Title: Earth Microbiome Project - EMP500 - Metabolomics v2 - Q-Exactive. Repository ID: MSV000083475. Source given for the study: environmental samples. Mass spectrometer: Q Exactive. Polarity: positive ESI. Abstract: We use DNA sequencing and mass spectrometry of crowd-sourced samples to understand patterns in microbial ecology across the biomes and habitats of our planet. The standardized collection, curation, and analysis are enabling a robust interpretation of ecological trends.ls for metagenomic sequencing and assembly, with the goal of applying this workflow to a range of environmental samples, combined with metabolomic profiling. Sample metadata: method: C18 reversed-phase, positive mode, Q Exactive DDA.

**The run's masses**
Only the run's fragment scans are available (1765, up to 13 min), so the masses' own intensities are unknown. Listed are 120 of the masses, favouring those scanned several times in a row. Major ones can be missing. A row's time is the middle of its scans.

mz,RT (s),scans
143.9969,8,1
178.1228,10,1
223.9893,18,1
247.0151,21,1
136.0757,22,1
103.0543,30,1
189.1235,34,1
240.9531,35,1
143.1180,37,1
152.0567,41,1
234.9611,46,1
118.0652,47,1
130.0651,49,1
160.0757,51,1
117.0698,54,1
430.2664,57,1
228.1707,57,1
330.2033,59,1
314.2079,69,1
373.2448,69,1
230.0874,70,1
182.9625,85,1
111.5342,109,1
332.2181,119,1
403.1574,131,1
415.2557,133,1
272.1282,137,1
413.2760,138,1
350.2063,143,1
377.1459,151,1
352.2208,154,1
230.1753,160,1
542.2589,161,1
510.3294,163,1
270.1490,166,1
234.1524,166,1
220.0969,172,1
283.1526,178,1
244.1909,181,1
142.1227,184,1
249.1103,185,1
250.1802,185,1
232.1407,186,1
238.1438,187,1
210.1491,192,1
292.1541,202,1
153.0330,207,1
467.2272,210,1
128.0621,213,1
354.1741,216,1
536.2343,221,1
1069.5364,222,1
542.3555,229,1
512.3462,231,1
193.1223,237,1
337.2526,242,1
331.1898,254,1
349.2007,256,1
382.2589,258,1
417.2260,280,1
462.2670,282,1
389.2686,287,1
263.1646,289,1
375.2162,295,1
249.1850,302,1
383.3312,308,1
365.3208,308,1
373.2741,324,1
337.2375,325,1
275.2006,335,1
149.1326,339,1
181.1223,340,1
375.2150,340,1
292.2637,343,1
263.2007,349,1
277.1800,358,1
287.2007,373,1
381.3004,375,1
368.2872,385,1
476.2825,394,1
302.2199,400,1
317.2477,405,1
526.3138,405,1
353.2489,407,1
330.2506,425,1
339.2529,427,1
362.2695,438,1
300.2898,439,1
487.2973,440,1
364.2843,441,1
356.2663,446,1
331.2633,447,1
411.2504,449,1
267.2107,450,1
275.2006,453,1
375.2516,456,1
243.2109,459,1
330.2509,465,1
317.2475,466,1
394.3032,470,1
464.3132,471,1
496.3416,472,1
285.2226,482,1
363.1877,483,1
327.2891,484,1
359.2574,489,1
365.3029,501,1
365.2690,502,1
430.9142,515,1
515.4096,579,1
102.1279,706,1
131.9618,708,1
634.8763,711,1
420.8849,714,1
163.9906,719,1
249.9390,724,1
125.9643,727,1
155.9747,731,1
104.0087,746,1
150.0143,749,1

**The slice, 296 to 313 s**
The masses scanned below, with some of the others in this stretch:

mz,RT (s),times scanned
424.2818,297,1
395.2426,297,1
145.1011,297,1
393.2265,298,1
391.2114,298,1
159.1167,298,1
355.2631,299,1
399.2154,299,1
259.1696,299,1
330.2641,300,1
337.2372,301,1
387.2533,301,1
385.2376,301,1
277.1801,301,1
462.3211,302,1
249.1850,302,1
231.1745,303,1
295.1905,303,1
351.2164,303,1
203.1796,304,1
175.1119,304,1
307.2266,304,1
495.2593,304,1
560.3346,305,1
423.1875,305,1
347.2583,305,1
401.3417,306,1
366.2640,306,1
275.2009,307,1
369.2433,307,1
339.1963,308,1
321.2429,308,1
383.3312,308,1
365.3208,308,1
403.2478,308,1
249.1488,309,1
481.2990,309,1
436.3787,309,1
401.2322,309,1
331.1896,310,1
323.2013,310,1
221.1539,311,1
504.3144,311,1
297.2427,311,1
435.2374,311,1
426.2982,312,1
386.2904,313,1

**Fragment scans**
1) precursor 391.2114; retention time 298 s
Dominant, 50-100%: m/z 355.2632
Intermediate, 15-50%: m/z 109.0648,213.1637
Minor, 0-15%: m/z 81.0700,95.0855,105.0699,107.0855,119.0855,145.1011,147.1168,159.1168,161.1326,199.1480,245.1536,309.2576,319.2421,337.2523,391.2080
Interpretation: Best ion formula, uncertain: C22H31O6+. A better scan would help confirm this. Some main peaks are unassigned, so the spectrum may be mixed.

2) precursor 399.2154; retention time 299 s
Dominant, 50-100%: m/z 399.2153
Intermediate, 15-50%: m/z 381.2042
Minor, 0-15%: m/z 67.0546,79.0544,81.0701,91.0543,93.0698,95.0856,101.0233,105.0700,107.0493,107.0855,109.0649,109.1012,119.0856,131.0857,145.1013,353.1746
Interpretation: Mass differences fit H2O to 381.2042, C2H6O to 353.1746. Low-mass fragments fit 145.1013 C11H13+, 119.0856 C9H11+, 109.1012 C8H13+, 109.0649 C7H9O+, 107.0855 C8H11+, 107.0493 C7H7O+, 105.0700 C8H9+, 101.0233 C4H5O3+, 95.0856 C7H11+, 93.0698 C7H9+, 91.0543 C7H7+, 81.0701 C6H9+, 79.0544 C6H7+, 67.0546 C5H7+. Commonly read as 91.0543 (benzyl or tropylium), though other structures fit. Candidate ion formulas, none certain: C23H28N4NaO+ 0.13.

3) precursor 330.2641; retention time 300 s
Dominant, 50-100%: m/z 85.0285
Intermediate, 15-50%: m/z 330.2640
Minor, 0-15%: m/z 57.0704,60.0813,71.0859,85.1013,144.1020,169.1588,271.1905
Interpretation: Level 3: CAR 11:0 | C18H35NO4 | [M+H]+.
Peak formulas, by exact mass: 330.2640 = precursor; 271.1905 = C15H27O4+; 169.1588 = C11H21O+; 85.0285 = C4H5O2+; 60.0813 = C3H10N+

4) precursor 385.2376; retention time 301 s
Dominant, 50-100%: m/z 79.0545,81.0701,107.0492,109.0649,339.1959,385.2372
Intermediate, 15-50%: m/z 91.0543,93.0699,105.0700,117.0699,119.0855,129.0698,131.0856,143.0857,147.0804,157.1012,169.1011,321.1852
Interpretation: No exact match. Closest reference: Canrenoic acid, CC12CCC(=O)C=C1C=CC1C2CCC2(C)C1CCC2(O)CCC(=O)O ([M+H]+ 359.2217), shifted by +26.0157 (+C2H2). So [M+H]+ of C24H32O4. The link is tentative.
Peak formulas, by exact mass: 385.2372 = precursor; 169.1011 = C13H13+; 157.1012 = C12H13+; 147.0804 = C10H11O+; 143.0857 = C11H11+; 129.0698 = C10H9+; 119.0855 = C9H11+; 117.0699 = C9H9+; 109.0649 = C7H9O+; 107.0492 = C7H7O+; 105.0700 = C8H9+; 93.0699 = C7H9+; 91.0543 = C7H7+; 81.0701 = C6H9+; 79.0545 = C6H7+

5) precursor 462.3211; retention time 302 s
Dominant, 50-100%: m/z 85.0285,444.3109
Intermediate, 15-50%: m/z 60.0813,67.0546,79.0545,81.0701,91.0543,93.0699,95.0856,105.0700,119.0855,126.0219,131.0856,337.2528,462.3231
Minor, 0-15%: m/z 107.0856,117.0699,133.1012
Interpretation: The ion is C27H44NO5+. (p = 1.00).
Peak formulas, by exact mass: 462.3231 = precursor; 444.3109 = C27H42NO4+; 337.2528 = C24H33O+; 119.0855 = C9H11+; 117.0699 = C9H9+; 107.0856 = C8H11+; 105.0700 = C8H9+; 95.0856 = C7H11+; 93.0699 = C7H9+; 91.0543 = C7H7+; 85.0285 = C4H5O2+; 81.0701 = C6H9+; 79.0545 = C6H7+; 67.0546 = C5H7+; 60.0813 = C3H10N+

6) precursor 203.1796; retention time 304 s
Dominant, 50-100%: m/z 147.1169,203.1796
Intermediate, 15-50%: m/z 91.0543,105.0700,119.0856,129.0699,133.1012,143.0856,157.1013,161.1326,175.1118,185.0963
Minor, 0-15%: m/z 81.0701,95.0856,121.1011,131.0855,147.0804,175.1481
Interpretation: The ion is C15H23+. (p = 1.00).
Peak formulas, by exact mass: 203.1796 = precursor; 175.1481 = C13H19+; 161.1326 = C12H17+; 147.1169 = C11H15+; 121.1011 = C9H13+; 119.0856 = C9H11+; 105.0700 = C8H9+; 95.0856 = C7H11+; 91.0543 = C7H7+; 81.0701 = C6H9+

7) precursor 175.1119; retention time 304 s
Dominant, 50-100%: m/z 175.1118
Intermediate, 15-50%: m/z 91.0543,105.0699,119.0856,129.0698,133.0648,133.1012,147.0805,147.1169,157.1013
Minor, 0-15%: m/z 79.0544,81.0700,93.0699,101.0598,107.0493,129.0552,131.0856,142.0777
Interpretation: The ion is C12H15O+. (p = 1.00).
Peak formulas, by exact mass: 175.1118 = precursor; 157.1013 = C12H13+; 147.1169 = C11H15+; 147.0805 = C10H11O+; 142.0777 = C11H10+•; 133.0648 = C9H9O+; 129.0698 = C10H9+; 119.0856 = C9H11+; 107.0493 = C7H7O+; 105.0699 = C8H9+; 93.0699 = C7H9+; 91.0543 = C7H7+; 81.0700 = C6H9+; 79.0544 = C6H7+

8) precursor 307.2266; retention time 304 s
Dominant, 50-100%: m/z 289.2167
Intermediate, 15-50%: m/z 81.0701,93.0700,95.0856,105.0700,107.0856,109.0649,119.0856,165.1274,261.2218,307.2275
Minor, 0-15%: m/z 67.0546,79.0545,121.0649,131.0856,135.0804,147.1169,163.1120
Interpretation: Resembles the [M+H-2H2O]+ spectrum of FA 18:2;O3 (m/z 293.2111); the precursor differs by +CH2. Ion formula C19H31O3+. Suggests one more CH2 (methylated form or homolog). The scaffold is a hypothesis.
Peak formulas, by exact mass: 307.2275 = precursor; 289.2167 = C19H29O2+; 261.2218 = C18H29O+; 165.1274 = C11H17O+; 163.1120 = C11H15O+; 147.1169 = C11H15+; 135.0804 = C9H11O+; 121.0649 = C8H9O+; 119.0856 = C9H11+; 109.0649 = C7H9O+; 107.0856 = C8H11+; 105.0700 = C8H9+; 95.0856 = C7H11+; 93.0700 = C7H9+; 81.0701 = C6H9+; 79.0545 = C6H7+; 67.0546 = C5H7+

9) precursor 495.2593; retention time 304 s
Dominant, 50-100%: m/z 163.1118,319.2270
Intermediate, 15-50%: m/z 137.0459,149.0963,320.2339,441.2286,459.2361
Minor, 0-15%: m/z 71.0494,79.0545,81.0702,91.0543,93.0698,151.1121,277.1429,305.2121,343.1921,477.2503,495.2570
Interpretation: Best ion formula, uncertain: C26H39O9+. This ion alone may not settle the call. (p = 0.54).
Peak formulas, by exact mass: 495.2570 = precursor; 441.2286 = C26H33O6+; 320.2339 = C20H32O3+•; 319.2270 = C20H31O3+; 305.2121 = C19H29O3+; 277.1429 = C16H21O4+; 163.1118 = C11H15O+; 151.1121 = C10H15O+; 149.0963 = C10H13O+; 93.0698 = C7H9+; 91.0543 = C7H7+; 81.0702 = C6H9+; 79.0545 = C6H7+; 71.0494 = C4H7O+

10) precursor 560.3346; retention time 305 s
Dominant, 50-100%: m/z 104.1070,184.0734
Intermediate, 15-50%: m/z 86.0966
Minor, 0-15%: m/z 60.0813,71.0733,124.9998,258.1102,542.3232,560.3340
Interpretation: Likely formula C28H50NO8P ([M+H]+, ion C28H51NO8P+). (p = 0.98). Class: Glycerophospholipids.
Peak formulas, by exact mass: 560.3340 = precursor; 184.0734 = C5H15NO4P+; 124.9998 = C2H6O4P+; 104.1070 = C5H14NO+; 86.0966 = C5H12N+; 60.0813 = C3H10N+

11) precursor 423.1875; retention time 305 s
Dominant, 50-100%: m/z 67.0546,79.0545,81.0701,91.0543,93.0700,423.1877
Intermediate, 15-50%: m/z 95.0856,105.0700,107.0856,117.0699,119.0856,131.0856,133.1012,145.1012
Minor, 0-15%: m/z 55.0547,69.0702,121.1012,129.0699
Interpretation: Low-mass fragments fit 145.1012 C11H13+, 129.0699 C10H9+, 121.1012 C9H13+, 119.0856 C9H11+, 117.0699 C9H9+, 107.0856 C8H11+, 105.0700 C8H9+, 95.0856 C7H11+, 93.0700 C7H9+, 91.0543 C7H7+, 81.0701 C6H9+, 79.0545 C6H7+, 69.0702 C5H9+, 67.0546 C5H7+, 55.0547 C4H7+. Commonly read as 91.0543 (benzyl or tropylium), though other structures fit. Candidate ion formulas, none certain: C18H31O11+ 0.24.

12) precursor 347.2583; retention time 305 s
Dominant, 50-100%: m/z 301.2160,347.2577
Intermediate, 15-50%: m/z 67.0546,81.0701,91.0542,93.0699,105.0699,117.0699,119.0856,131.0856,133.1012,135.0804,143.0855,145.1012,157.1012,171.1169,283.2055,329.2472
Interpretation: The ion is C22H35O3+. (p = 1.00).
Peak formulas, by exact mass: 347.2577 = precursor; 329.2472 = C22H33O2+; 301.2160 = C20H29O2+; 283.2055 = C20H27O+; 171.1169 = C13H15+; 157.1012 = C12H13+; 145.1012 = C11H13+; 143.0855 = C11H11+; 135.0804 = C9H11O+; 119.0856 = C9H11+; 117.0699 = C9H9+; 105.0699 = C8H9+; 93.0699 = C7H9+; 91.0542 = C7H7+; 81.0701 = C6H9+; 67.0546 = C5H7+

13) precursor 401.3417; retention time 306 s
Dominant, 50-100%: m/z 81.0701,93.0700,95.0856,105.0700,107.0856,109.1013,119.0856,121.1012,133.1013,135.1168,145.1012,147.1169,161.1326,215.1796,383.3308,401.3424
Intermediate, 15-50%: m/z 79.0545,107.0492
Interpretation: The ion is C27H45O2+. (p = 0.99). Class: Steroids and steroid derivatives.
Peak formulas, by exact mass: 401.3424 = precursor; 383.3308 = C27H43O+; 215.1796 = C16H23+; 161.1326 = C12H17+; 147.1169 = C11H15+; 145.1012 = C11H13+; 135.1168 = C10H15+; 121.1012 = C9H13+; 119.0856 = C9H11+; 109.1013 = C8H13+; 107.0856 = C8H11+; 107.0492 = C7H7O+; 105.0700 = C8H9+; 95.0856 = C7H11+; 93.0700 = C7H9+; 81.0701 = C6H9+; 79.0545 = C6H7+

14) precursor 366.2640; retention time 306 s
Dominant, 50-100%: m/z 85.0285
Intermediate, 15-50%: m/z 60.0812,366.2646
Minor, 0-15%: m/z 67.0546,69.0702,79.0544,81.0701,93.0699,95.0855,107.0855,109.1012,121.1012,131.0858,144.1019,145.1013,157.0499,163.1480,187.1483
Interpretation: Lipid: CAR 14:3 (C21H35NO4, [M+H]+).
Peak formulas, by exact mass: 366.2646 = precursor; 187.1483 = C14H19+; 163.1480 = C12H19+; 145.1013 = C11H13+; 144.1019 = C7H14NO2+; 121.1012 = C9H13+; 109.1012 = C8H13+; 107.0855 = C8H11+; 95.0855 = C7H11+; 93.0699 = C7H9+; 85.0285 = C4H5O2+; 81.0701 = C6H9+; 79.0544 = C6H7+; 67.0546 = C5H7+; 60.0812 = C3H10N+

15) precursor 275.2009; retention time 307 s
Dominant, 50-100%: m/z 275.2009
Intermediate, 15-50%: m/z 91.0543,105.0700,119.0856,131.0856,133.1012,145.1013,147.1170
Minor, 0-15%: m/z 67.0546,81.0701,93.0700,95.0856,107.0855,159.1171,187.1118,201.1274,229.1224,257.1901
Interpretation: The ion is C18H27O2+. (p = 1.00). Class: Fatty Acyls.
Peak formulas, by exact mass: 275.2009 = precursor; 257.1901 = C18H25O+; 201.1274 = C14H17O+; 187.1118 = C13H15O+; 159.1171 = C12H15+; 147.1170 = C11H15+; 145.1013 = C11H13+; 119.0856 = C9H11+; 107.0855 = C8H11+; 105.0700 = C8H9+; 95.0856 = C7H11+; 93.0700 = C7H9+; 91.0543 = C7H7+; 81.0701 = C6H9+; 67.0546 = C5H7+

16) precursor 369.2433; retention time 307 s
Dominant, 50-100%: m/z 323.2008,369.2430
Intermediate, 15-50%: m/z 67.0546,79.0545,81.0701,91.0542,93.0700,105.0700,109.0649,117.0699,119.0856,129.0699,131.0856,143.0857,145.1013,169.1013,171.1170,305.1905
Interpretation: The ion is C24H33O3+. (p = 1.00). Class: Fatty Acyls.
Peak formulas, by exact mass: 369.2430 = precursor; 323.2008 = C22H27O2+; 305.1905 = C22H25O+; 171.1170 = C13H15+; 169.1013 = C13H13+; 145.1013 = C11H13+; 143.0857 = C11H11+; 129.0699 = C10H9+; 119.0856 = C9H11+; 117.0699 = C9H9+; 109.0649 = C7H9O+; 105.0700 = C8H9+; 93.0700 = C7H9+; 91.0542 = C7H7+; 81.0701 = C6H9+; 79.0545 = C6H7+; 67.0546 = C5H7+

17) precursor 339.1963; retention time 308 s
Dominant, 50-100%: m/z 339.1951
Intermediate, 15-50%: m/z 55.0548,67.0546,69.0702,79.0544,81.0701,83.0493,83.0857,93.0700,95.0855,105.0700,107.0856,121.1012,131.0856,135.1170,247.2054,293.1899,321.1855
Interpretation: Best ion formula, uncertain: C22H27O3+. (p = 0.76).
Peak formulas, by exact mass: 339.1951 = precursor; 321.1855 = C22H25O2+; 293.1899 = C21H25O+; 135.1170 = C10H15+; 121.1012 = C9H13+; 107.0856 = C8H11+; 105.0700 = C8H9+; 95.0855 = C7H11+; 93.0700 = C7H9+; 83.0857 = C6H11+; 83.0493 = C5H7O+; 81.0701 = C6H9+; 79.0544 = C6H7+; 69.0702 = C5H9+; 67.0546 = C5H7+; 55.0548 = C4H7+

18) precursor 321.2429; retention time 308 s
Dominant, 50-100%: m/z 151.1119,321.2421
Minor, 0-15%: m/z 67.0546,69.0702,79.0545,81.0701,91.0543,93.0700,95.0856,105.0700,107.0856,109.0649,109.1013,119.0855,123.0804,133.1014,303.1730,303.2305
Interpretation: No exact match. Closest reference: FA 18:3;O ([M+H]+ 295.2268), shifted by +26.0157 (+C2H2). So [M+H]+ of C20H32O3. Treat the relationship as a lead only.
Peak formulas, by exact mass: 321.2421 = precursor; 151.1119 = C10H15O+; 123.0804 = C8H11O+; 119.0855 = C9H11+; 109.1013 = C8H13+; 109.0649 = C7H9O+; 107.0856 = C8H11+; 105.0700 = C8H9+; 95.0856 = C7H11+; 93.0700 = C7H9+; 91.0543 = C7H7+; 81.0701 = C6H9+; 79.0545 = C6H7+; 69.0702 = C5H9+; 67.0546 = C5H7+

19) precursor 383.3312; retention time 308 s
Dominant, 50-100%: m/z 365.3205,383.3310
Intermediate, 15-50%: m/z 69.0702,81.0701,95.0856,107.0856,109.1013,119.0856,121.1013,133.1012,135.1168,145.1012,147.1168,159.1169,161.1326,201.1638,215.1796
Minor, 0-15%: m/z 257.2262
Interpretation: The ion is C27H43O+. (p = 1.00). Class: Steroids and steroid derivatives.
Peak formulas, by exact mass: 383.3310 = precursor; 365.3205 = C27H41+; 257.2262 = C19H29+; 215.1796 = C16H23+; 201.1638 = C15H21+; 161.1326 = C12H17+; 159.1169 = C12H15+; 147.1168 = C11H15+; 145.1012 = C11H13+; 135.1168 = C10H15+; 121.1013 = C9H13+; 119.0856 = C9H11+; 109.1013 = C8H13+; 107.0856 = C8H11+; 95.0856 = C7H11+; 81.0701 = C6H9+; 69.0702 = C5H9+

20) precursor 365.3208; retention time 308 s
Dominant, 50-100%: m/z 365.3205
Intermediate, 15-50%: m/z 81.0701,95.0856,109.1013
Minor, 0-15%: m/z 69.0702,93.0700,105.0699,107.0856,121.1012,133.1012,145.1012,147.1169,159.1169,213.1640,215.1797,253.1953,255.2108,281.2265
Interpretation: The ion is C27H41+. (p = 0.99). Class: Steroids and steroid derivatives.
Peak formulas, by exact mass: 365.3205 = precursor; 281.2265 = C21H29+; 255.2108 = C19H27+; 253.1953 = C19H25+; 215.1797 = C16H23+; 213.1640 = C16H21+; 159.1169 = C12H15+; 147.1169 = C11H15+; 145.1012 = C11H13+; 121.1012 = C9H13+; 109.1013 = C8H13+; 107.0856 = C8H11+; 105.0699 = C8H9+; 95.0856 = C7H11+; 93.0700 = C7H9+; 81.0701 = C6H9+; 69.0702 = C5H9+

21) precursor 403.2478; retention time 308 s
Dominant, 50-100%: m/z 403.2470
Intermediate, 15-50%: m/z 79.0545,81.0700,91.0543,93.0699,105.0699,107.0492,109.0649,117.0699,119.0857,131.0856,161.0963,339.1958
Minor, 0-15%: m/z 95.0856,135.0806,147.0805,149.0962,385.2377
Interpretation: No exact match. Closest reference: Canrenoic acid, CC12CCC(=O)C=C1C=CC1C2CCC2(C)C1CCC2(O)CCC(=O)O ([M+H]+ 359.2217), shifted by +44.0262 (+C2H4O). That gives C24H34O5 ([M+H]+). The formula is firmer than the structure.
Peak formulas, by exact mass: 403.2470 = precursor; 161.0963 = C11H13O+; 149.0962 = C10H13O+; 147.0805 = C10H11O+; 135.0806 = C9H11O+; 119.0857 = C9H11+; 117.0699 = C9H9+; 109.0649 = C7H9O+; 107.0492 = C7H7O+; 105.0699 = C8H9+; 95.0856 = C7H11+; 93.0699 = C7H9+; 91.0543 = C7H7+; 81.0700 = C6H9+; 79.0545 = C6H7+

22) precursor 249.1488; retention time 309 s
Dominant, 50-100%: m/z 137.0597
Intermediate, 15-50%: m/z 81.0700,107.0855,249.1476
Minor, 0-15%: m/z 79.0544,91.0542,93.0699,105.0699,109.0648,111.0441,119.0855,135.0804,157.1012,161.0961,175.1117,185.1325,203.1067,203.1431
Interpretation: Likely formula C15H20O3 ([M+H]+, ion C15H21O3+). (p = 0.79).
Peak formulas, by exact mass: 249.1476 = precursor; 203.1431 = C14H19O+; 203.1067 = C13H15O2+; 185.1325 = C14H17+; 175.1117 = C12H15O+; 161.0961 = C11H13O+; 157.1012 = C12H13+; 137.0597 = C8H9O2+; 135.0804 = C9H11O+; 119.0855 = C9H11+; 111.0441 = C6H7O2+; 109.0648 = C7H9O+; 107.0855 = C8H11+; 105.0699 = C8H9+; 93.0699 = C7H9+; 91.0542 = C7H7+; 81.0700 = C6H9+; 79.0544 = C6H7+

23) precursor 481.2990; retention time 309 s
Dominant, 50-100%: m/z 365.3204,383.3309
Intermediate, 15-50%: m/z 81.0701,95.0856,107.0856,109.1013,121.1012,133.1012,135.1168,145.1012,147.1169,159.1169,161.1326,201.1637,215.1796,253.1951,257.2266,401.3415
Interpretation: Likely formula C27H48O7S ([M+H-2H2O]+, ion C27H45O5S+). (p = 0.92). Class: Steroids and steroid derivatives.
Peak formulas, by exact mass: 401.3415 = C27H45O2+; 383.3309 = C27H43O+; 257.2266 = C19H29+; 253.1951 = C19H25+; 215.1796 = C16H23+; 201.1637 = C15H21+; 161.1326 = C12H17+; 159.1169 = C12H15+; 147.1169 = C11H15+; 145.1012 = C11H13+; 135.1168 = C10H15+; 121.1012 = C9H13+; 109.1013 = C8H13+; 107.0856 = C8H11+; 95.0856 = C7H11+; 81.0701 = C6H9+
Structure candidates for C27H48O7S [M+H-2H2O]+, most likely first: 10% CC(CCCC(C)C1CCC2C3C(O)CC4CC(O)CCC4(C)C3CC(O)C12C)COS(=O)(=O)O (in silico); 90% none of these

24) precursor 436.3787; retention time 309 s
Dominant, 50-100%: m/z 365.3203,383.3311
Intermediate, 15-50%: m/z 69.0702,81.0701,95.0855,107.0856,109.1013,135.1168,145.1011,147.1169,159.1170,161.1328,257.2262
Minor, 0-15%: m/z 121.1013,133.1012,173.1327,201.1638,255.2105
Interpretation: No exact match. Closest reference: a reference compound, CCC1C(O)C2C(CC(O)C3(C)C(C(C)CC(C)C(=O)O)CCC23)C2(C)CCC(O)CC12 ([M+NH4]+ 468.3684), shifted by -31.9898 (-O2). Ion C27H50NO3+, neutral C27H46O3. Suggests two oxygens fewer. The formula is firmer than the structure.
Peak formulas, by exact mass: 383.3311 = C27H43O+; 365.3203 = C27H41+; 201.1638 = C15H21+; 173.1327 = C13H17+; 161.1328 = C12H17+; 159.1170 = C12H15+; 147.1169 = C11H15+; 145.1011 = C11H13+; 135.1168 = C10H15+; 121.1013 = C9H13+; 109.1013 = C8H13+; 107.0856 = C8H11+; 95.0855 = C7H11+; 81.0701 = C6H9+; 69.0702 = C5H9+

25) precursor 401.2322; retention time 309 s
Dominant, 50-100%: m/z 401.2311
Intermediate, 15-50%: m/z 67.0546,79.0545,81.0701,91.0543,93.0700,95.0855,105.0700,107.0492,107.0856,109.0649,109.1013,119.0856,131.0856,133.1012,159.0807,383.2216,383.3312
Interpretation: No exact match. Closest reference: Bufarenogin, CC12CCC(O)CC1CCC1C2C(=O)C(O)C2(C)C(c3ccc(=O)oc3)CCC12O ([M+H]+ 417.2272), shifted by -15.9949 (-O). Ion C24H33O5+, neutral C24H32O5. Likely change: one oxygen fewer (a deoxy form). The formula is firmer than the structure.
Peak formulas, by exact mass: 401.2311 = precursor; 383.2216 = C24H31O4+; 159.0807 = C11H11O+; 119.0856 = C9H11+; 109.1013 = C8H13+; 109.0649 = C7H9O+; 107.0856 = C8H11+; 107.0492 = C7H7O+; 105.0700 = C8H9+; 95.0855 = C7H11+; 93.0700 = C7H9+; 91.0543 = C7H7+; 81.0701 = C6H9+; 79.0545 = C6H7+; 67.0546 = C5H7+

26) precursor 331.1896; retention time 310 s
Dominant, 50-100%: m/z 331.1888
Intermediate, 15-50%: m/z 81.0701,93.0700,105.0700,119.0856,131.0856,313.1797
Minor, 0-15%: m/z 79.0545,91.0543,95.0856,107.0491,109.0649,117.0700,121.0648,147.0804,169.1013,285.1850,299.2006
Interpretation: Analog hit: 7-hydroxy-1,4a-dimethyl-9-oxo-7-propan-2-yl-2,3,4,4b,5,6,10,10a-octahydrophenanthrene-1-carboxylic acid | CC(C)C1(O)C=C2C(=O)CC3C(C)(C(=O)O)CCCC3(C)C2CC1 | [M+H]+ | delta -4.0313 | -H4. That gives C20H26O4 ([M+H]+). The scaffold is a hypothesis.
Peak formulas, by exact mass: 331.1888 = precursor; 169.1013 = C13H13+; 147.0804 = C10H11O+; 121.0648 = C8H9O+; 119.0856 = C9H11+; 117.0700 = C9H9+; 109.0649 = C7H9O+; 107.0491 = C7H7O+; 105.0700 = C8H9+; 95.0856 = C7H11+; 93.0700 = C7H9+; 91.0543 = C7H7+; 81.0701 = C6H9+; 79.0545 = C6H7+

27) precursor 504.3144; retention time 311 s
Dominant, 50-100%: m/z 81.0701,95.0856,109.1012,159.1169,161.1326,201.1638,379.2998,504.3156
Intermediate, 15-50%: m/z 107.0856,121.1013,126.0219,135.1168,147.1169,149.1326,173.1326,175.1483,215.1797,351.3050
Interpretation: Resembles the [M+H-2H2O]+ spectrum of Tauro-Obeticholic acid (CCC1C(O)C2C3CCC(C(C)CCC(=O)NCCS(=O)(=O)O)C3(C)CCC2C2(C)CCC(O)CC12, m/z 492.3142); the precursor differs by +C. Ion formula C29H46NO4S+. Treat the relationship as a lead only.
Peak formulas, by exact mass: 504.3156 = precursor; 379.2998 = C27H39O+; 215.1797 = C16H23+; 201.1638 = C15H21+; 175.1483 = C13H19+; 173.1326 = C13H17+; 161.1326 = C12H17+; 159.1169 = C12H15+; 149.1326 = C11H17+; 147.1169 = C11H15+; 135.1168 = C10H15+; 126.0219 = C2H8NO3S+; 121.1013 = C9H13+; 109.1012 = C8H13+; 107.0856 = C8H11+; 95.0856 = C7H11+; 81.0701 = C6H9+

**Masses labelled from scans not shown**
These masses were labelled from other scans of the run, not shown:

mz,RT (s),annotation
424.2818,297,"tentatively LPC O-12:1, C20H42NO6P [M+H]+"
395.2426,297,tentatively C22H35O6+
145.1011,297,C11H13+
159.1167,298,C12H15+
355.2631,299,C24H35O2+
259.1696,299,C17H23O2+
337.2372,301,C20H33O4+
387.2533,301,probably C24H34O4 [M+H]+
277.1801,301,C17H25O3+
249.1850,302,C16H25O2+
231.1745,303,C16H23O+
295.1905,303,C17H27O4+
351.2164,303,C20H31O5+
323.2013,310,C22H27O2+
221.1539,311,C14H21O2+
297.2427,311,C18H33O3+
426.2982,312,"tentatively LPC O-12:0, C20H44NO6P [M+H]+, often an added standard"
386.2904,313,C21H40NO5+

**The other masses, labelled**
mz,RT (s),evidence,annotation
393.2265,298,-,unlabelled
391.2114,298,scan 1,tentatively C22H31O6+ (the spectrum may be mixed)
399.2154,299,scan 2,unlabelled
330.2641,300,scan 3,"CAR 11:0, C18H35NO4 [M+H]+"
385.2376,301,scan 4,probably C24H32O4 [M+H]+
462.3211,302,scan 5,C27H44NO5+
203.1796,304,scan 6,C15H23+
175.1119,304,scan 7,C12H15O+
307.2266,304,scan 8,C19H31O3+
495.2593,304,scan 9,tentatively C26H39O9+
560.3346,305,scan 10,probably C28H50NO8P [M+H]+
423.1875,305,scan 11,unlabelled
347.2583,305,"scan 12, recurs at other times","C22H35O3+ (perhaps background, or a peak's tail)"
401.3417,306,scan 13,C27H45O2+
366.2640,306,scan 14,"CAR 14:3, C21H35NO4 [M+H]+"
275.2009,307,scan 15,C18H27O2+
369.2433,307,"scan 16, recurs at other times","C24H33O3+ (perhaps background, or a peak's tail)"
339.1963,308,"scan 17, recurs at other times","tentatively C22H27O3+ (perhaps background, or a peak's tail)"
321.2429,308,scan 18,probably C20H32O3 [M+H]+
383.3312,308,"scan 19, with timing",probably [M+H-2H2O]+ of the molecule that gives 436.3787 (C27H46O3)
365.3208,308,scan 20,C27H41+
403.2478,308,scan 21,probably C24H34O5 [M+H]+
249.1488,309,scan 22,probably C15H20O3 [M+H]+
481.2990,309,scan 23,probably C27H48O7S [M+H-2H2O]+
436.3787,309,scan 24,probably C27H46O3 [M+NH4]+
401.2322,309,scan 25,probably C24H32O5 [M+H]+
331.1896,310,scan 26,probably C20H26O4 [M+H]+
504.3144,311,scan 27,C29H46NO4S+
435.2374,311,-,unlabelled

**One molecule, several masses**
- At 309 s, 2 masses probably come from one molecule, C27H46O3: 436.3787 [M+NH4]+ and 383.3312 [M+H-2H2O]+.